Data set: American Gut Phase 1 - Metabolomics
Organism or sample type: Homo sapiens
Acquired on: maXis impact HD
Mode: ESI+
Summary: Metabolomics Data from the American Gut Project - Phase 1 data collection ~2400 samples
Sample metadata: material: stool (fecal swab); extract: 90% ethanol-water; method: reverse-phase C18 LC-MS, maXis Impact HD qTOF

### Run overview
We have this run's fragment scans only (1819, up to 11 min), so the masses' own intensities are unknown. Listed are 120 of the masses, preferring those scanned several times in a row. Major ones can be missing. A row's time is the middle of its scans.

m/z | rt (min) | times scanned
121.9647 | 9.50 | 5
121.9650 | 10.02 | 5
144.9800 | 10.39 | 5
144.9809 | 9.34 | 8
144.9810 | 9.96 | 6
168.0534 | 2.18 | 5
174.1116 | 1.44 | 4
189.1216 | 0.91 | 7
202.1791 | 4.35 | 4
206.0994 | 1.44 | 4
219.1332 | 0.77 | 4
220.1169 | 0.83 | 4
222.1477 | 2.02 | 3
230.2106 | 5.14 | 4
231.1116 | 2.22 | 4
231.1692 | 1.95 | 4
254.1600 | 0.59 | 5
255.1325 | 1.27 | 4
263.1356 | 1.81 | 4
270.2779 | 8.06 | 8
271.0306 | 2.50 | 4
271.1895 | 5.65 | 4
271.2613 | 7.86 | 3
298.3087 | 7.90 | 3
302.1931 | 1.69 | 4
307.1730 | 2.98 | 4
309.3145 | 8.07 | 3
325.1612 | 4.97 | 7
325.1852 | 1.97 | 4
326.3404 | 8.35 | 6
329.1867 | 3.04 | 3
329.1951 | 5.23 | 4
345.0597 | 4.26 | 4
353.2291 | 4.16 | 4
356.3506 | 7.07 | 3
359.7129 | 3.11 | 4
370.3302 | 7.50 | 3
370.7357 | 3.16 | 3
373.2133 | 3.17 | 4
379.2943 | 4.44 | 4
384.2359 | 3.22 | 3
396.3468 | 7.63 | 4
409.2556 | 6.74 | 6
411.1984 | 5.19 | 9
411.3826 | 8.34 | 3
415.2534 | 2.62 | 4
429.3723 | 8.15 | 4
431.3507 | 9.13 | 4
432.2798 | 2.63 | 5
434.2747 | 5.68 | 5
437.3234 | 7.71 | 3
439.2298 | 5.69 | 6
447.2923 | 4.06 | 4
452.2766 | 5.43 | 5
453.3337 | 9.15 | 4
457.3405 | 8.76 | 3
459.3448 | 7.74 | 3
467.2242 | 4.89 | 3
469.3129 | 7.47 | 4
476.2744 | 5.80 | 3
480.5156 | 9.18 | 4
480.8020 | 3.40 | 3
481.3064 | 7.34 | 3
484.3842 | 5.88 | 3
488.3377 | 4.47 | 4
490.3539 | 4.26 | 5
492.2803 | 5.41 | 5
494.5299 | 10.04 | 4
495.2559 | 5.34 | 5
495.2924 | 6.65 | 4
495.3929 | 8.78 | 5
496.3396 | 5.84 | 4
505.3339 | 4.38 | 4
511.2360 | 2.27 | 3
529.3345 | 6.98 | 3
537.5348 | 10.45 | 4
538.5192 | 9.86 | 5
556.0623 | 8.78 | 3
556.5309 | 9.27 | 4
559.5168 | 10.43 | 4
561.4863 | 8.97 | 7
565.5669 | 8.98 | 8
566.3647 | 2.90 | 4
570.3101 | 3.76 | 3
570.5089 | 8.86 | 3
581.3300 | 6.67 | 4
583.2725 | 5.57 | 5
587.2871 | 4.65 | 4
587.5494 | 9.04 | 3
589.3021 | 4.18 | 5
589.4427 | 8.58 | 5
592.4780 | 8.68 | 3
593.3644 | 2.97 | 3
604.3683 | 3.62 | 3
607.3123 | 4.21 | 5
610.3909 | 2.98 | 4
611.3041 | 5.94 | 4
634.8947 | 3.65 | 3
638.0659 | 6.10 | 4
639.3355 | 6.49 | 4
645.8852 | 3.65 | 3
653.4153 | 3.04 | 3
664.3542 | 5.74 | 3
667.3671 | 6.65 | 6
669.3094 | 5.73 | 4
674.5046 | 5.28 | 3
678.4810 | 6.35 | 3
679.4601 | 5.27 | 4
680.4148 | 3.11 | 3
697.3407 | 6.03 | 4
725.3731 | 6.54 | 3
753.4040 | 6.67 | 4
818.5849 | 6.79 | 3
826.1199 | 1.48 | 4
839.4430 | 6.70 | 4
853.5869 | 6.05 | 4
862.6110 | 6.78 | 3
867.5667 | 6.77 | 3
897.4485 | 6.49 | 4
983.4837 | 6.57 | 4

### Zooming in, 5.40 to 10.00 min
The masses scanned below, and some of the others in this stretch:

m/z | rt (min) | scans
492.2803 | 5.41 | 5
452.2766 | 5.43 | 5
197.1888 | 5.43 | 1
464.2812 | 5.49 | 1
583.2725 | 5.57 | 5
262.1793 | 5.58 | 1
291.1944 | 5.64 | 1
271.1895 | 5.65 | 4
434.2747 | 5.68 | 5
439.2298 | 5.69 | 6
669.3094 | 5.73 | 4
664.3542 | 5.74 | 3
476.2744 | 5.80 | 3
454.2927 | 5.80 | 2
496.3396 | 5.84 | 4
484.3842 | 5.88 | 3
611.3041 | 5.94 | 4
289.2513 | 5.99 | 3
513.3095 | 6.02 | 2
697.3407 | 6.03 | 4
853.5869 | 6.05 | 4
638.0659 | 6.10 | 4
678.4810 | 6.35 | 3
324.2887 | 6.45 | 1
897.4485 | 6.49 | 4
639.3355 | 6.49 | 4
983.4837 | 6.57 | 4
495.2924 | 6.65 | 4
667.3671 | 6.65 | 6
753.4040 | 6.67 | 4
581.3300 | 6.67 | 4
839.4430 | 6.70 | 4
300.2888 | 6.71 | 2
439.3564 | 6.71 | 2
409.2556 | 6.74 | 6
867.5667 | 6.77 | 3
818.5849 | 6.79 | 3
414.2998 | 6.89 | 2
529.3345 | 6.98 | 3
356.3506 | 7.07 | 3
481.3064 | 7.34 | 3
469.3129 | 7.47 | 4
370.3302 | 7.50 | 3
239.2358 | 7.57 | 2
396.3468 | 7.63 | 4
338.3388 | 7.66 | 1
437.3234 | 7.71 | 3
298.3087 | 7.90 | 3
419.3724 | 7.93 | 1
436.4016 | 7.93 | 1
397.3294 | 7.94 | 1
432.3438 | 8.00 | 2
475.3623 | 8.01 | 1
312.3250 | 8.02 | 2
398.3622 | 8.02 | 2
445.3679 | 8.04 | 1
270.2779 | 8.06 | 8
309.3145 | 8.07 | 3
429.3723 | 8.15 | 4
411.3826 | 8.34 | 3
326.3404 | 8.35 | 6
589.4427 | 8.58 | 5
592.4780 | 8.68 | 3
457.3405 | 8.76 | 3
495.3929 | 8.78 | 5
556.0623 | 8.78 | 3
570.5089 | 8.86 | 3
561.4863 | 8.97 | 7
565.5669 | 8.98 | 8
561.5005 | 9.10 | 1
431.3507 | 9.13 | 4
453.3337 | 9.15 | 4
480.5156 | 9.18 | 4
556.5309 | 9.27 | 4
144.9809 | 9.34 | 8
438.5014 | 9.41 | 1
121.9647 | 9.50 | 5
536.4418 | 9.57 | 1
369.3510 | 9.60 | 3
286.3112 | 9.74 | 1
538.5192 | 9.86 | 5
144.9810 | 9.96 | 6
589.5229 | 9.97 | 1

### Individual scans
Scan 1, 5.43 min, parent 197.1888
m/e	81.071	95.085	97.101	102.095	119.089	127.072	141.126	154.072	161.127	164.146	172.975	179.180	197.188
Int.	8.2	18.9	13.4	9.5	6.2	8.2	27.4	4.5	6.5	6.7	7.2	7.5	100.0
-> Ion formula probably C13H25O+.
Ranked candidates for C13H24O [M+H]+: 6-methyl-2-(2-methylpropyl)-3-prop-1-en-2-yloxane, C=C(C)C1CCC(C)OC1CC(C)C, p=14% | trideca-4,7-dien-2-ol, CCCCCC=CCC=CCC(C)O, p=9% | other, p=77%
Annotated peaks: 197.188 C13H25O+ precursor | 179.180 C13H23+ loss of H2O | 141.126 C9H17O+ loss of C4H8 | 97.101 C7H13+ | 95.085 C7H11+

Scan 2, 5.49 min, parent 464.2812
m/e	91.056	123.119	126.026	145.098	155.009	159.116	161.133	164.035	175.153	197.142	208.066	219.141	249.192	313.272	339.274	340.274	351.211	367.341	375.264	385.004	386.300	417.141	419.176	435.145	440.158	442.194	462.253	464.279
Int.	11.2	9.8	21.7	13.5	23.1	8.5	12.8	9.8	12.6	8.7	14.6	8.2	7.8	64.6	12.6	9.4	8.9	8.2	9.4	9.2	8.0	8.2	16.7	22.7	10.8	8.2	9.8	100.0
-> Small ions: 159.116 C12H15+.

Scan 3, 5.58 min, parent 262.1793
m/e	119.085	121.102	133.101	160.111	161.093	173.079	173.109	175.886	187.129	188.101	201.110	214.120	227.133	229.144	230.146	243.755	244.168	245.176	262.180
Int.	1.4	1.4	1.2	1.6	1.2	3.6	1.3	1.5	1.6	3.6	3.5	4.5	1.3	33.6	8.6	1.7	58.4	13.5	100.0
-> Likely formula C16H23NO2 ([M+H]+, ion C16H24NO2+).
Annotated peaks: 262.180 C16H24NO2+ precursor | 245.176 C16H23NO+• | 244.168 C16H22NO+ loss of H2O | 229.144 C15H19NO+• | 214.120 C14H16NO+

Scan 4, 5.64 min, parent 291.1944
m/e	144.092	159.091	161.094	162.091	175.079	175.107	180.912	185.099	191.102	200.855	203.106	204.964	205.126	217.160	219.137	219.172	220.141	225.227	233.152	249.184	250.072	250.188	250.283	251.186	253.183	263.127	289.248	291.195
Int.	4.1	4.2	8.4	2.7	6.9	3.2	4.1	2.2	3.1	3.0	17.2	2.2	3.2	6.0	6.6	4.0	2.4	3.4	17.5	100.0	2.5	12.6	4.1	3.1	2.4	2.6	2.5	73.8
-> Ion formula C18H27O3+; adduct and structure open.
Ranked candidates: COC(=O)CC(O)c1cc(C(C)(C)C)c(O)c(C(C)(C)C)c1 as [M+H-H2O]+, p=8% | 1-(3,5-ditert-butyl-4-hydroxyphenyl)butane-1,3-dione, CC(=O)CC(=O)c1cc(C(C)(C)C)c(O)c(C(C)(C)C)c1 as [M+H]+, p=5% | other, p=87%
Annotated peaks: 291.195 C18H27O3+ precursor | 249.184 C16H25O2+ loss of C2H2O | 233.152 C15H21O2+ loss of C3H6O | 219.137 C14H19O2+ loss of C4H8O | 203.106 C13H15O2+ loss of C5H12O | 161.094 C11H13O+

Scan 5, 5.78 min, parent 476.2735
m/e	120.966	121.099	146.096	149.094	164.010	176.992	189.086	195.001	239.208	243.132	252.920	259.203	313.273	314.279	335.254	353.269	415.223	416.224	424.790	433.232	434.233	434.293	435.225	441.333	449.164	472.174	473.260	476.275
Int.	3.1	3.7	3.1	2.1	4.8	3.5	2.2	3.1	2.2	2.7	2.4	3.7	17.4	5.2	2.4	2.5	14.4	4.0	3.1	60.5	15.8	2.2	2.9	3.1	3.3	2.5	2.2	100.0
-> Level 3: C21H44NO7P | [M+Na]+ | LPE 16:0 or isomer.
Annotated peaks: 476.275 C21H44NNaO7P+ precursor | 433.232 C19H39NaO7P+ loss of C2H5N | 335.254 C19H36NaO3+ | 313.273 C19H37O3+ | 195.001 C3H9NaO6P+ | 176.992 C3H7NaO5P+

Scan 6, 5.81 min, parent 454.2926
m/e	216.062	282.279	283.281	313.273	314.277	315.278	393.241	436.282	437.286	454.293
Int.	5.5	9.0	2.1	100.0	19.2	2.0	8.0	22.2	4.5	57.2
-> Appears at about the same time as scan 5, and together they fit one molecule, C21H44NO7P, as [M+Na]+ there and [M+H]+ here. Level 3: LPE 16:0 | C21H44NO7P | [M+H]+.
Annotated peaks: 454.293 C21H45NO7P+ precursor | 436.282 C21H43NO6P+ loss of H2O | 393.241 C19H38O6P+ loss of C2H7NO | 313.273 C19H37O3+ | 282.279 C18H36NO+ | 216.062 C5H15NO6P+

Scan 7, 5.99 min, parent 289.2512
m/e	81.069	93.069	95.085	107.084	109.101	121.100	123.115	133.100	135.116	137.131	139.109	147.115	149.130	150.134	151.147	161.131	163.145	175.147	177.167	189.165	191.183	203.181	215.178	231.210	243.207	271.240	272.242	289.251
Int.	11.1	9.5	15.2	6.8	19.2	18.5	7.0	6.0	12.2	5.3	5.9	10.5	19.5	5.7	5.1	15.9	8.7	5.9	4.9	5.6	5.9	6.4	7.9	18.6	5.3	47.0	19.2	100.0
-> Ion formula C20H33O+; adduct and structure open.
Annotated peaks: 289.251 C20H33O+ precursor | 271.240 C20H31+ loss of H2O | 231.210 C17H27+ loss of C3H6O | 215.178 C16H23+ loss of C4H10O | 175.147 C13H19+ | 161.131 C12H17+ | 151.147 C11H19+ | 149.130 C11H17+ | 137.131 C10H17+ | 135.116 C10H15+ | 133.100 C10H13+ | 123.115 C9H15+ | 121.100 C9H13+ | 109.101 C8H13+ | 107.084 C8H11+ | 95.085 C7H11+ | 93.069 C7H9+ | 81.069 C6H9+

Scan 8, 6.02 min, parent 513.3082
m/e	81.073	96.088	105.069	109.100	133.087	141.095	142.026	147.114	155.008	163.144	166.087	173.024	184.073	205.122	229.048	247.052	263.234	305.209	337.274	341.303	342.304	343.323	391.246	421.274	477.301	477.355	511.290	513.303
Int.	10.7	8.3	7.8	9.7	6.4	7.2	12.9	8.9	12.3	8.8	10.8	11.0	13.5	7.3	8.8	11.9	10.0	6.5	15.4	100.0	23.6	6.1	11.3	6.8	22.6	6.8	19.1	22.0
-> Precursor loses C6H8O6 to 337.274. Small ions: 109.100 C8H13+, 105.069 C8H9+.

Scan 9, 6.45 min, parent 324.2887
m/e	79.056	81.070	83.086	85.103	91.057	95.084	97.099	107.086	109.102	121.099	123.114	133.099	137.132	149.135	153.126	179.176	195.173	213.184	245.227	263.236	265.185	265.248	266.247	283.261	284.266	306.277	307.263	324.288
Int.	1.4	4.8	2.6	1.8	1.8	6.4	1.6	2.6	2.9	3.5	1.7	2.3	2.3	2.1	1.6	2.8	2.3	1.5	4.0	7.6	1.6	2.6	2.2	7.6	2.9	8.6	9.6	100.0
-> Ion formula C20H38NO2+; adduct and structure open.
Annotated peaks: 324.288 C20H38NO2+ precursor | 307.263 C20H35O2+ loss of NH3 | 306.277 C20H36NO+ loss of H2O | 283.261 C18H35O2+ loss of C2H3N | 266.247 C17H32NO+ loss of C3H6O | 263.236 C18H31O+ loss of C2H7NO | 213.184 C13H25O2+ | 195.173 C13H23O+ | 153.126 C10H17O+ | 137.132 C10H17+ | 133.099 C10H13+ | 107.086 C8H11+ | 95.084 C7H11+ | 83.086 C6H11+ | 81.070 C6H9+

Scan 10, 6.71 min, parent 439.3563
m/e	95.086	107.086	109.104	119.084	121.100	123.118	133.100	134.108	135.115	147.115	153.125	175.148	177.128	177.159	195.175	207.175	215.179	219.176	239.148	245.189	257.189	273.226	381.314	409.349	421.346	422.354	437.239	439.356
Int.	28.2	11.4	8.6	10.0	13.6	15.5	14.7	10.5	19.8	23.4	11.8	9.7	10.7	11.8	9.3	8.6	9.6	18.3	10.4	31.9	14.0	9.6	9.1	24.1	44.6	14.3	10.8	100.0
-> Ion formula C30H47O2+; adduct and structure open.
Annotated peaks: 439.356 C30H47O2+ precursor | 422.354 C30H46O+• | 421.346 C30H45O+ loss of H2O | 381.314 C27H41O+ loss of C3H6O | 257.189 C18H25O+ | 245.189 C17H25O+ | 215.179 C16H23+ | 195.175 C13H23O+ | 175.148 C13H19+ | 153.125 C10H17O+ | 147.115 C11H15+ | 134.108 C10H14+• | 133.100 C10H13+ | 121.100 C9H13+ | 119.084 C9H11+ | 107.086 C8H11+ | 95.086 C7H11+

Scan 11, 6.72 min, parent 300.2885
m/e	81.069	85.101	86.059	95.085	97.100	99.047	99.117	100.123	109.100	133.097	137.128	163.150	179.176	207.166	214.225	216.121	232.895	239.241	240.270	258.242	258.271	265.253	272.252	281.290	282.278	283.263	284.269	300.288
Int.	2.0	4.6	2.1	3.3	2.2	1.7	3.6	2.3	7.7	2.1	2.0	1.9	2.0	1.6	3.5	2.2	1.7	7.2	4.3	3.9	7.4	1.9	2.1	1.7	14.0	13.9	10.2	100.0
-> Ion formula C18H38NO2+; adduct and structure open.
Ranked candidates for C18H37NO2 [M+H]+: Palmitoylethanolamide, CCCCCCCCCCCCCCCC(=O)NCCO, p=26% | other, p=74%
Annotated peaks: 300.288 C18H38NO2+ precursor | 283.263 C18H35O2+ loss of NH3 | 282.278 C18H36NO+ loss of H2O | 265.253 C18H33O+ loss of H2O + NH3 | 258.242 C15H32NO2+ loss of C3H6 | 109.100 C8H13+ | 99.117 C7H15+ | 97.100 C7H13+ | 95.085 C7H11+ | 86.059 C4H8NO+ | 85.101 C6H13+ | 81.069 C6H9+

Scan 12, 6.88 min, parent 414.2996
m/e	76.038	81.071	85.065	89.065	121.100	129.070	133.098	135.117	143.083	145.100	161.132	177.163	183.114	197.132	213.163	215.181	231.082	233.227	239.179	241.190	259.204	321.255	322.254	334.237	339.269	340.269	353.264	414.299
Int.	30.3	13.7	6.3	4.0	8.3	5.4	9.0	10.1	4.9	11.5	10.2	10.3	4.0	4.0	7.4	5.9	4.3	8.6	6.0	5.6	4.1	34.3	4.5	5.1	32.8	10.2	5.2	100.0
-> Ion formula C26H40NO3+; adduct and structure open.
Ranked candidates: CC(CCC(=O)NCC(=O)O)C1CCC2C3CC=C4CC(O)CCC4(C)C3CCC12C as [M+H-H2O]+, p=17% | Glycohyodeoxycholic acid, CC(CCC(=O)NCC(=O)O)C1CCC2C3CC(O)C4CC(O)CCC4(C)C3CCC12C as [M+H-2H2O]+, p=9% | Glycoursodeoxycholic acid, CC(CCC(=O)NCC(=O)O)C1CCC2C3C(O)CC4CC(O)CCC4(C)C3CCC12C as [M+H-2H2O]+, p=6% | glycodeoxycholic acid, CC(CCC(=O)NCC(=O)O)C1CCC2C3CCC4CC(O)CCC4(C)C3CC(O)C12C as [M+H-2H2O]+, p=4% | other, p=64%
Annotated peaks: 414.299 C26H40NO3+ precursor | 339.269 C24H35O+ loss of C2H5NO2 | 334.237 C20H32NO3+ loss of C6H8 | 321.255 C24H33+ loss of C2H7NO3 | 259.204 C18H27O+ | 239.179 C18H23+ | 213.163 C16H21+ | 197.132 C15H17+ | 177.163 C13H21+ | 161.132 C12H17+ | 145.100 C11H13+ | 135.117 C10H15+ | 129.070 C10H9+ | 121.100 C9H13+ | 85.065 C5H9O+ | 81.071 C6H9+ | 76.038 C2H6NO2+

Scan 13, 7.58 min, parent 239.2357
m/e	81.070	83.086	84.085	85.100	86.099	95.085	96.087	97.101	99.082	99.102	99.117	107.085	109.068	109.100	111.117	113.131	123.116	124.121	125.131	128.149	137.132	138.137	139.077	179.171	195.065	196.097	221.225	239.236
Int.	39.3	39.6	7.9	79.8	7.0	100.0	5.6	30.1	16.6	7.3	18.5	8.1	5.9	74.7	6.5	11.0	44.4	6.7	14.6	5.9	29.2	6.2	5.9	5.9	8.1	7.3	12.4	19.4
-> Ion formula C16H31O+; adduct and structure open. Likely class: Fatty Acyls.
Annotated peaks: 239.236 C16H31O+ precursor | 221.225 C16H29+ loss of H2O | 137.132 C10H17+ | 125.131 C9H17+ | 123.116 C9H15+ | 113.131 C8H17+ | 111.117 C8H15+ | 109.100 C8H13+ | 107.085 C8H11+ | 99.117 C7H15+ | 97.101 C7H13+ | 95.085 C7H11+ | 85.100 C6H13+ | 83.086 C6H11+ | 81.070 C6H9+

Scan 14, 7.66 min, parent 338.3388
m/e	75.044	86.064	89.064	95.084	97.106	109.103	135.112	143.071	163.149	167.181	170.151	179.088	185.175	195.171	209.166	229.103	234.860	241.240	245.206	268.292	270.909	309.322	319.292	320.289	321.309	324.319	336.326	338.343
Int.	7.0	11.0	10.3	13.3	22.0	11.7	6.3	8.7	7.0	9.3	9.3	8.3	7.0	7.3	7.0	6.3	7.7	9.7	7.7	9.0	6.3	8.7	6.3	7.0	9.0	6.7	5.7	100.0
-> Ion formula probably C22H44NO+. This scan alone may not settle the call.

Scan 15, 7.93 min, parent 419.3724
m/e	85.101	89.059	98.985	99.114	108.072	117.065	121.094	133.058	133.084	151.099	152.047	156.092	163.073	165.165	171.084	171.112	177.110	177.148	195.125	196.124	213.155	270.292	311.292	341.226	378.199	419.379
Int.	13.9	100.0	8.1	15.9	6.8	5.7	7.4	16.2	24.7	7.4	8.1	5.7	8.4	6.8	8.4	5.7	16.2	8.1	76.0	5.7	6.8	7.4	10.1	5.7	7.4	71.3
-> Small ions: 89.059 C4H9O2+, 85.101 C6H13+. Possible markers: 89.059 (polyethylene glycol unit).

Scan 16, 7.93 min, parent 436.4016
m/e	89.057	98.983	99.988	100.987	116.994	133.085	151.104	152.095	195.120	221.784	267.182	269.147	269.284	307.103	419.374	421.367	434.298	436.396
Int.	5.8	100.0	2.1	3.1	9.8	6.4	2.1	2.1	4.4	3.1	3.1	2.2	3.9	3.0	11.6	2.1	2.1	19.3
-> Ion formula probably C24H54NO5+. This scan alone may not settle the call. Some main peaks are unassigned, so the spectrum may be mixed.

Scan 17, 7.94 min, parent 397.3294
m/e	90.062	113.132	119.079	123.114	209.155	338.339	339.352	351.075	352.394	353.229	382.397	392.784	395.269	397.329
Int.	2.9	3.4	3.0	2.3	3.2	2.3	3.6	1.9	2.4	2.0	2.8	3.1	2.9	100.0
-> Ion formula probably C22H46NaO4+. This ion alone may not settle the call.

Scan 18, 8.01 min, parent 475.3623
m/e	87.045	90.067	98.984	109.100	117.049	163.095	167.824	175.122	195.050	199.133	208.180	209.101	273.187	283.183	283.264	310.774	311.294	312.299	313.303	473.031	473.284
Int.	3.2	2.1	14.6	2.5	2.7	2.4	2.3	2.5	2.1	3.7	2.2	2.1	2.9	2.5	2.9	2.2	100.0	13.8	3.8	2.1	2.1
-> [M+H]+ of C26H50O7; a weak lead is 2-[2-[2-(2-octadecanoyloxyethoxy)ethoxy]ethoxy]acetic acid, CCCCCCCCCCCCCCCCCC(=O)OCCOCCOCCOCC(=O)O or something close to it.
Annotated peaks: 311.294 C20H39O2+

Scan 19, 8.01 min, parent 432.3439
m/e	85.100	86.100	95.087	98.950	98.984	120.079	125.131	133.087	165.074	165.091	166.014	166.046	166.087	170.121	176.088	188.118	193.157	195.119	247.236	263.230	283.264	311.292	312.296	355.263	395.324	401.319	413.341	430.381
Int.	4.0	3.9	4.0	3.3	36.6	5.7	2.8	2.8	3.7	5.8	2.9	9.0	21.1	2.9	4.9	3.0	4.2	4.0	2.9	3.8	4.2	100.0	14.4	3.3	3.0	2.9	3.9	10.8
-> Likely formula C27H45NO3 ([M+H]+, ion C27H46NO3+). This scan alone may not settle the call.
Ranked candidates for C27H45NO3 [M+H]+: Cc1cc(O)c(N=O)c2c1OC(C)(CCCC(C)CCCC(C)CCCC(C)C)CC2, p=8% | N-Stearoyl phenylalanine, CCCCCCCCCCCCCCCCCC(=O)NC(Cc1ccccc1)C(=O)O, p=3% | other, p=89%
Annotated peaks: 311.292 C20H39O2+ | 283.264 C18H35O2+ | 193.157 C13H21O+ | 166.087 C9H12NO2+ | 165.091 C10H13O2+ | 120.079 C8H10N+ | 85.100 C6H13+

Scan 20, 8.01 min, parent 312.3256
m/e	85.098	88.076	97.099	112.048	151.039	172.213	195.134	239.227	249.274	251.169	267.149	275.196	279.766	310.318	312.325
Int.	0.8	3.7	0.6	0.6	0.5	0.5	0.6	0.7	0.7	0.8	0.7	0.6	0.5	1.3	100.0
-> Likely formula C20H41NO ([M+H]+, ion C20H42NO+).

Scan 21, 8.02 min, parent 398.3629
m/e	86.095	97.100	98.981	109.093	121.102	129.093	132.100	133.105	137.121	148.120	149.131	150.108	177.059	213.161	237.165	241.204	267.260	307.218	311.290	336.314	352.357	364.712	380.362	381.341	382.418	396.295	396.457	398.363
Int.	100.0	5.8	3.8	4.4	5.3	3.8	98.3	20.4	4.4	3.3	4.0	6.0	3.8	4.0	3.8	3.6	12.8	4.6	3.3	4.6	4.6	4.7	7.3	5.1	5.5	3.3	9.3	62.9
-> Likely formula C24H47NO3 ([M+H]+, ion C24H48NO3+). This scan alone may not settle the call.
Ranked candidates for C24H47NO3 [M+H]+: 4-methyl-2-(octadecanoylamino)pentanoic acid, CCCCCCCCCCCCCCCCCC(=O)NC(CC(C)C)C(=O)O, p=28% | 2-(octadecanoylamino)hexanoic acid, CCCCCCCCCCCCCCCCCC(=O)NC(CCCC)C(=O)O, p=16% | other, p=56%
Annotated peaks: 398.363 C24H48NO3+ precursor | 352.357 C23H46NO+ loss of CH2O2 | 149.131 C11H17+ | 132.100 C6H14NO2+ | 97.100 C7H13+ | 86.095 C5H12N+

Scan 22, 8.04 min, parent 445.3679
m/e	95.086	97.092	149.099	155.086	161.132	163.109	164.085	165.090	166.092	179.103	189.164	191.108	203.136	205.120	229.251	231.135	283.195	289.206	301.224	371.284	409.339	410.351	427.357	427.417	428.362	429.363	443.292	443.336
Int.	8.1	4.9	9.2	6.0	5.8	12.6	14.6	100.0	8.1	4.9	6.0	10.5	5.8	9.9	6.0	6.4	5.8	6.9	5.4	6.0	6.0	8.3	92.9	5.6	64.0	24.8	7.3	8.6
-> Likely formula C29H48O3 ([M+H]+, ion C29H49O3+). This scan alone may not settle the call.
Annotated peaks: 428.362 C29H48O2+• | 427.357 C29H47O2+ loss of H2O | 229.251 C15H33O+ | 189.164 C14H21+ | 165.090 C10H13O2+ | 161.132 C12H17+ | 155.086 C12H11+ | 95.086 C7H11+

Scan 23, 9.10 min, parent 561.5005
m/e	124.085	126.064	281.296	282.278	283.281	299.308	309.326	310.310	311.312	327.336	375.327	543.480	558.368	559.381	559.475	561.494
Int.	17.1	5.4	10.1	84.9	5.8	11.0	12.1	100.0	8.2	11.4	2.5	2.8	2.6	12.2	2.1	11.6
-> Tentative formulas, best first: C35H65N2O3+, score 0.15.

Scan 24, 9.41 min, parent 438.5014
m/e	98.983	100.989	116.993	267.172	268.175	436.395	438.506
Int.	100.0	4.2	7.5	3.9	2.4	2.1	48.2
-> Likely inorganic or metal-containing ion.

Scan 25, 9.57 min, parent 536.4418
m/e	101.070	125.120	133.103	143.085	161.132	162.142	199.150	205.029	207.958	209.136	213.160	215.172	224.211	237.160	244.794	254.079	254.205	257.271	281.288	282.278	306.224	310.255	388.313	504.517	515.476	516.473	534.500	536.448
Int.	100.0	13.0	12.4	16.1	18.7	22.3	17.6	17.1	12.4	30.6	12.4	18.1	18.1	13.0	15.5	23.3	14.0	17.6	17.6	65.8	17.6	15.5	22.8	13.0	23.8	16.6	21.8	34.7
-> Small ions: 161.132 C12H17+, 143.085 C11H11+, 101.070 C4H9N2O+.

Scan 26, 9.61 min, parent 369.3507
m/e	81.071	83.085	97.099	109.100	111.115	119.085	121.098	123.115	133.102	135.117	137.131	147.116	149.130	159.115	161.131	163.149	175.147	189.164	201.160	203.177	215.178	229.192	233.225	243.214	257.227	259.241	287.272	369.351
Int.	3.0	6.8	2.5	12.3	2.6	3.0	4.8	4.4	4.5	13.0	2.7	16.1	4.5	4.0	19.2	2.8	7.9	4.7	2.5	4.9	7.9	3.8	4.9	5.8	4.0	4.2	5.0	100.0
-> Ion formula C27H45+; adduct and structure open.
Annotated peaks: 369.351 C27H45+ precursor | 287.272 C21H35+ loss of C6H10 | 259.241 C19H31+ | 257.227 C19H29+ | 233.225 C17H29+ | 215.178 C16H23+ | 203.177 C15H23+ | 189.164 C14H21+ | 175.147 C13H19+ | 161.131 C12H17+ | 159.115 C12H15+ | 149.130 C11H17+ | 147.116 C11H15+ | 137.131 C10H17+ | 135.117 C10H15+ | 123.115 C9H15+ | 119.085 C9H11+ | 111.115 C8H15+ | 109.100 C8H13+ | 83.085 C6H11+

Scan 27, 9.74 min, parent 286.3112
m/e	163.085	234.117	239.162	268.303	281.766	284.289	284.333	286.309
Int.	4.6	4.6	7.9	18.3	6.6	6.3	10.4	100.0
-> Ion formula probably C18H40NO+.

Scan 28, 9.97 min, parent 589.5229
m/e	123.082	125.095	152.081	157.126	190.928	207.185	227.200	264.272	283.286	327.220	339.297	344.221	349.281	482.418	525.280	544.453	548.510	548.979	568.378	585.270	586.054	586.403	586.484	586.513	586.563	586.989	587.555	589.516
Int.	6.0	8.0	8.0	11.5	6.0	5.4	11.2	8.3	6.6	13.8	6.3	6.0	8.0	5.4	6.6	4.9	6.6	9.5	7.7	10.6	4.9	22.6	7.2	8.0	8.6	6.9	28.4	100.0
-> Ion formula probably C38H69O4+. This scan alone may not settle the call.

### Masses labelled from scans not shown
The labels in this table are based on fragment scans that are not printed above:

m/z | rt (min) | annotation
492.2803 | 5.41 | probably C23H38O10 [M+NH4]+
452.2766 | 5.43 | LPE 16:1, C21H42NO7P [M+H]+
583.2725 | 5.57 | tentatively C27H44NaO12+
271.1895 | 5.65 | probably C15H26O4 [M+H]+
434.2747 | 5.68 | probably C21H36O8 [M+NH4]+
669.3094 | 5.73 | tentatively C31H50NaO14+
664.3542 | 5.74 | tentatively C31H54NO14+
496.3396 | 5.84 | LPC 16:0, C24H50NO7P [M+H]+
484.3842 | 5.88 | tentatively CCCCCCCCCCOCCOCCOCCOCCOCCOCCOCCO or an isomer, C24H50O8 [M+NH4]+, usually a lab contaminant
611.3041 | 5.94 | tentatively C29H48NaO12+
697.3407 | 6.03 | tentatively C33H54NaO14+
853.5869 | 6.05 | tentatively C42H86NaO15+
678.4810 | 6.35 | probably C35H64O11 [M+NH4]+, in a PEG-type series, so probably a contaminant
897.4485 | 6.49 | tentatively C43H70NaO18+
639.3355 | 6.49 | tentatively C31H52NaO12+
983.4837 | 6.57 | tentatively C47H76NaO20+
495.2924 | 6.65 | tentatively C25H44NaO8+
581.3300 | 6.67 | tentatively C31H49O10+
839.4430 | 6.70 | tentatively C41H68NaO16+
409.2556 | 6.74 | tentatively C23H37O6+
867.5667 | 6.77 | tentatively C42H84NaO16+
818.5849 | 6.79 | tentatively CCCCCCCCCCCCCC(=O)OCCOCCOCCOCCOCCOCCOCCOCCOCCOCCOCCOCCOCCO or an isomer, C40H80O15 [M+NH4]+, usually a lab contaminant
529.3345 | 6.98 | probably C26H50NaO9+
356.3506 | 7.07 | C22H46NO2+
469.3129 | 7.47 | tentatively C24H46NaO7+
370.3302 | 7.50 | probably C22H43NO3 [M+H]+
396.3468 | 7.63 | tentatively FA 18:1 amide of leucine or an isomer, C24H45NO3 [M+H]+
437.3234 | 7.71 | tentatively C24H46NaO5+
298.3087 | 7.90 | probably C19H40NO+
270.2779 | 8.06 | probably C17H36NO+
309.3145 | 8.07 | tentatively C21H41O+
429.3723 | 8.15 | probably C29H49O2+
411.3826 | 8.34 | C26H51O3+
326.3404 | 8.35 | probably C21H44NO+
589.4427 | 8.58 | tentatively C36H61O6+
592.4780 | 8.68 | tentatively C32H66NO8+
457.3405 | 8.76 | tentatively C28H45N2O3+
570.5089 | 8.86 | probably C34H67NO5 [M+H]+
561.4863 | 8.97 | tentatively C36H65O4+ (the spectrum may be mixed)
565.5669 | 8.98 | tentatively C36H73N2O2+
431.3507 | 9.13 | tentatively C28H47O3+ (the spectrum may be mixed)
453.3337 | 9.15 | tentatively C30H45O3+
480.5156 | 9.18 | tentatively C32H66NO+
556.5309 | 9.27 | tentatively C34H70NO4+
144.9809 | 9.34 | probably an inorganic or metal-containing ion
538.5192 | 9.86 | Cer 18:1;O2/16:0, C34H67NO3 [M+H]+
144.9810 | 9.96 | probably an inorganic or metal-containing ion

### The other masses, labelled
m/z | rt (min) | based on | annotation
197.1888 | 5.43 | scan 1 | tentatively C13H25O+
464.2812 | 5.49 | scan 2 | unknown
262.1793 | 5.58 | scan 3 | probably C16H23NO2 [M+H]+
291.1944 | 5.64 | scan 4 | C18H27O3+
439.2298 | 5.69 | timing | probably [M+Na]+ of the molecule that gives 434.2747 (C21H36O8)
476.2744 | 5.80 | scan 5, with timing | probably [M+Na]+ of the molecule that gives 454.2927 (LPE 16:0)
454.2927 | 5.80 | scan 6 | LPE 16:0, C21H44NO7P [M+H]+
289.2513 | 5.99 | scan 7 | C20H33O+
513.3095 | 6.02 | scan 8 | unknown
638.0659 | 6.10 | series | probably a PEG-type polymer or detergent, one of a series 44.026 Da apart in neutral mass
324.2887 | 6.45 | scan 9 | C20H38NO2+
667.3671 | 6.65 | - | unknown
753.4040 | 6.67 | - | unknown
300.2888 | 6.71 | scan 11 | C18H38NO2+
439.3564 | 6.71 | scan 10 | C30H47O2+
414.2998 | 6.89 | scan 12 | C26H40NO3+
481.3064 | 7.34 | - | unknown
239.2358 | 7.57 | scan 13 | C16H31O+
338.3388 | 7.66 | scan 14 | tentatively C22H44NO+
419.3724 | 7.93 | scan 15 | unknown
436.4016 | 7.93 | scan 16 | tentatively C24H54NO5+ (the spectrum may be mixed)
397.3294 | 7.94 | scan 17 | tentatively C22H46NaO4+
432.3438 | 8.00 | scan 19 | probably C27H45NO3 [M+H]+
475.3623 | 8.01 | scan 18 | tentatively 2-[2-[2-(2-octadecanoyloxyethoxy)ethoxy]ethoxy]acetic acid or an isomer, C26H50O7 [M+H]+, usually a lab contaminant
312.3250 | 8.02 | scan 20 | probably C20H41NO [M+H]+
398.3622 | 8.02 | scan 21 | probably C24H47NO3 [M+H]+
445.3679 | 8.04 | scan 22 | probably C29H48O3 [M+H]+
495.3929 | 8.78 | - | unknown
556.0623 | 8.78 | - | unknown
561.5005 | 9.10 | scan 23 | unknown
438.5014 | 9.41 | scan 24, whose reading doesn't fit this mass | unknown
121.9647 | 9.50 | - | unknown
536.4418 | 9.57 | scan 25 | unknown
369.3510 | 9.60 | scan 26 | C27H45+
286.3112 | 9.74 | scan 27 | tentatively C18H40NO+
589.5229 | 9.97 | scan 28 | tentatively C38H69O4+

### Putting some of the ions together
- At 5.68 min, 2 masses probably come from one molecule, C21H36O8: 434.2747 [M+NH4]+ and 439.2298 [M+Na]+.
- At 5.80 min, 2 masses probably come from one molecule, LPE 16:0 (C21H44NO7P): 454.2927 [M+H]+ and 476.2744 [M+Na]+.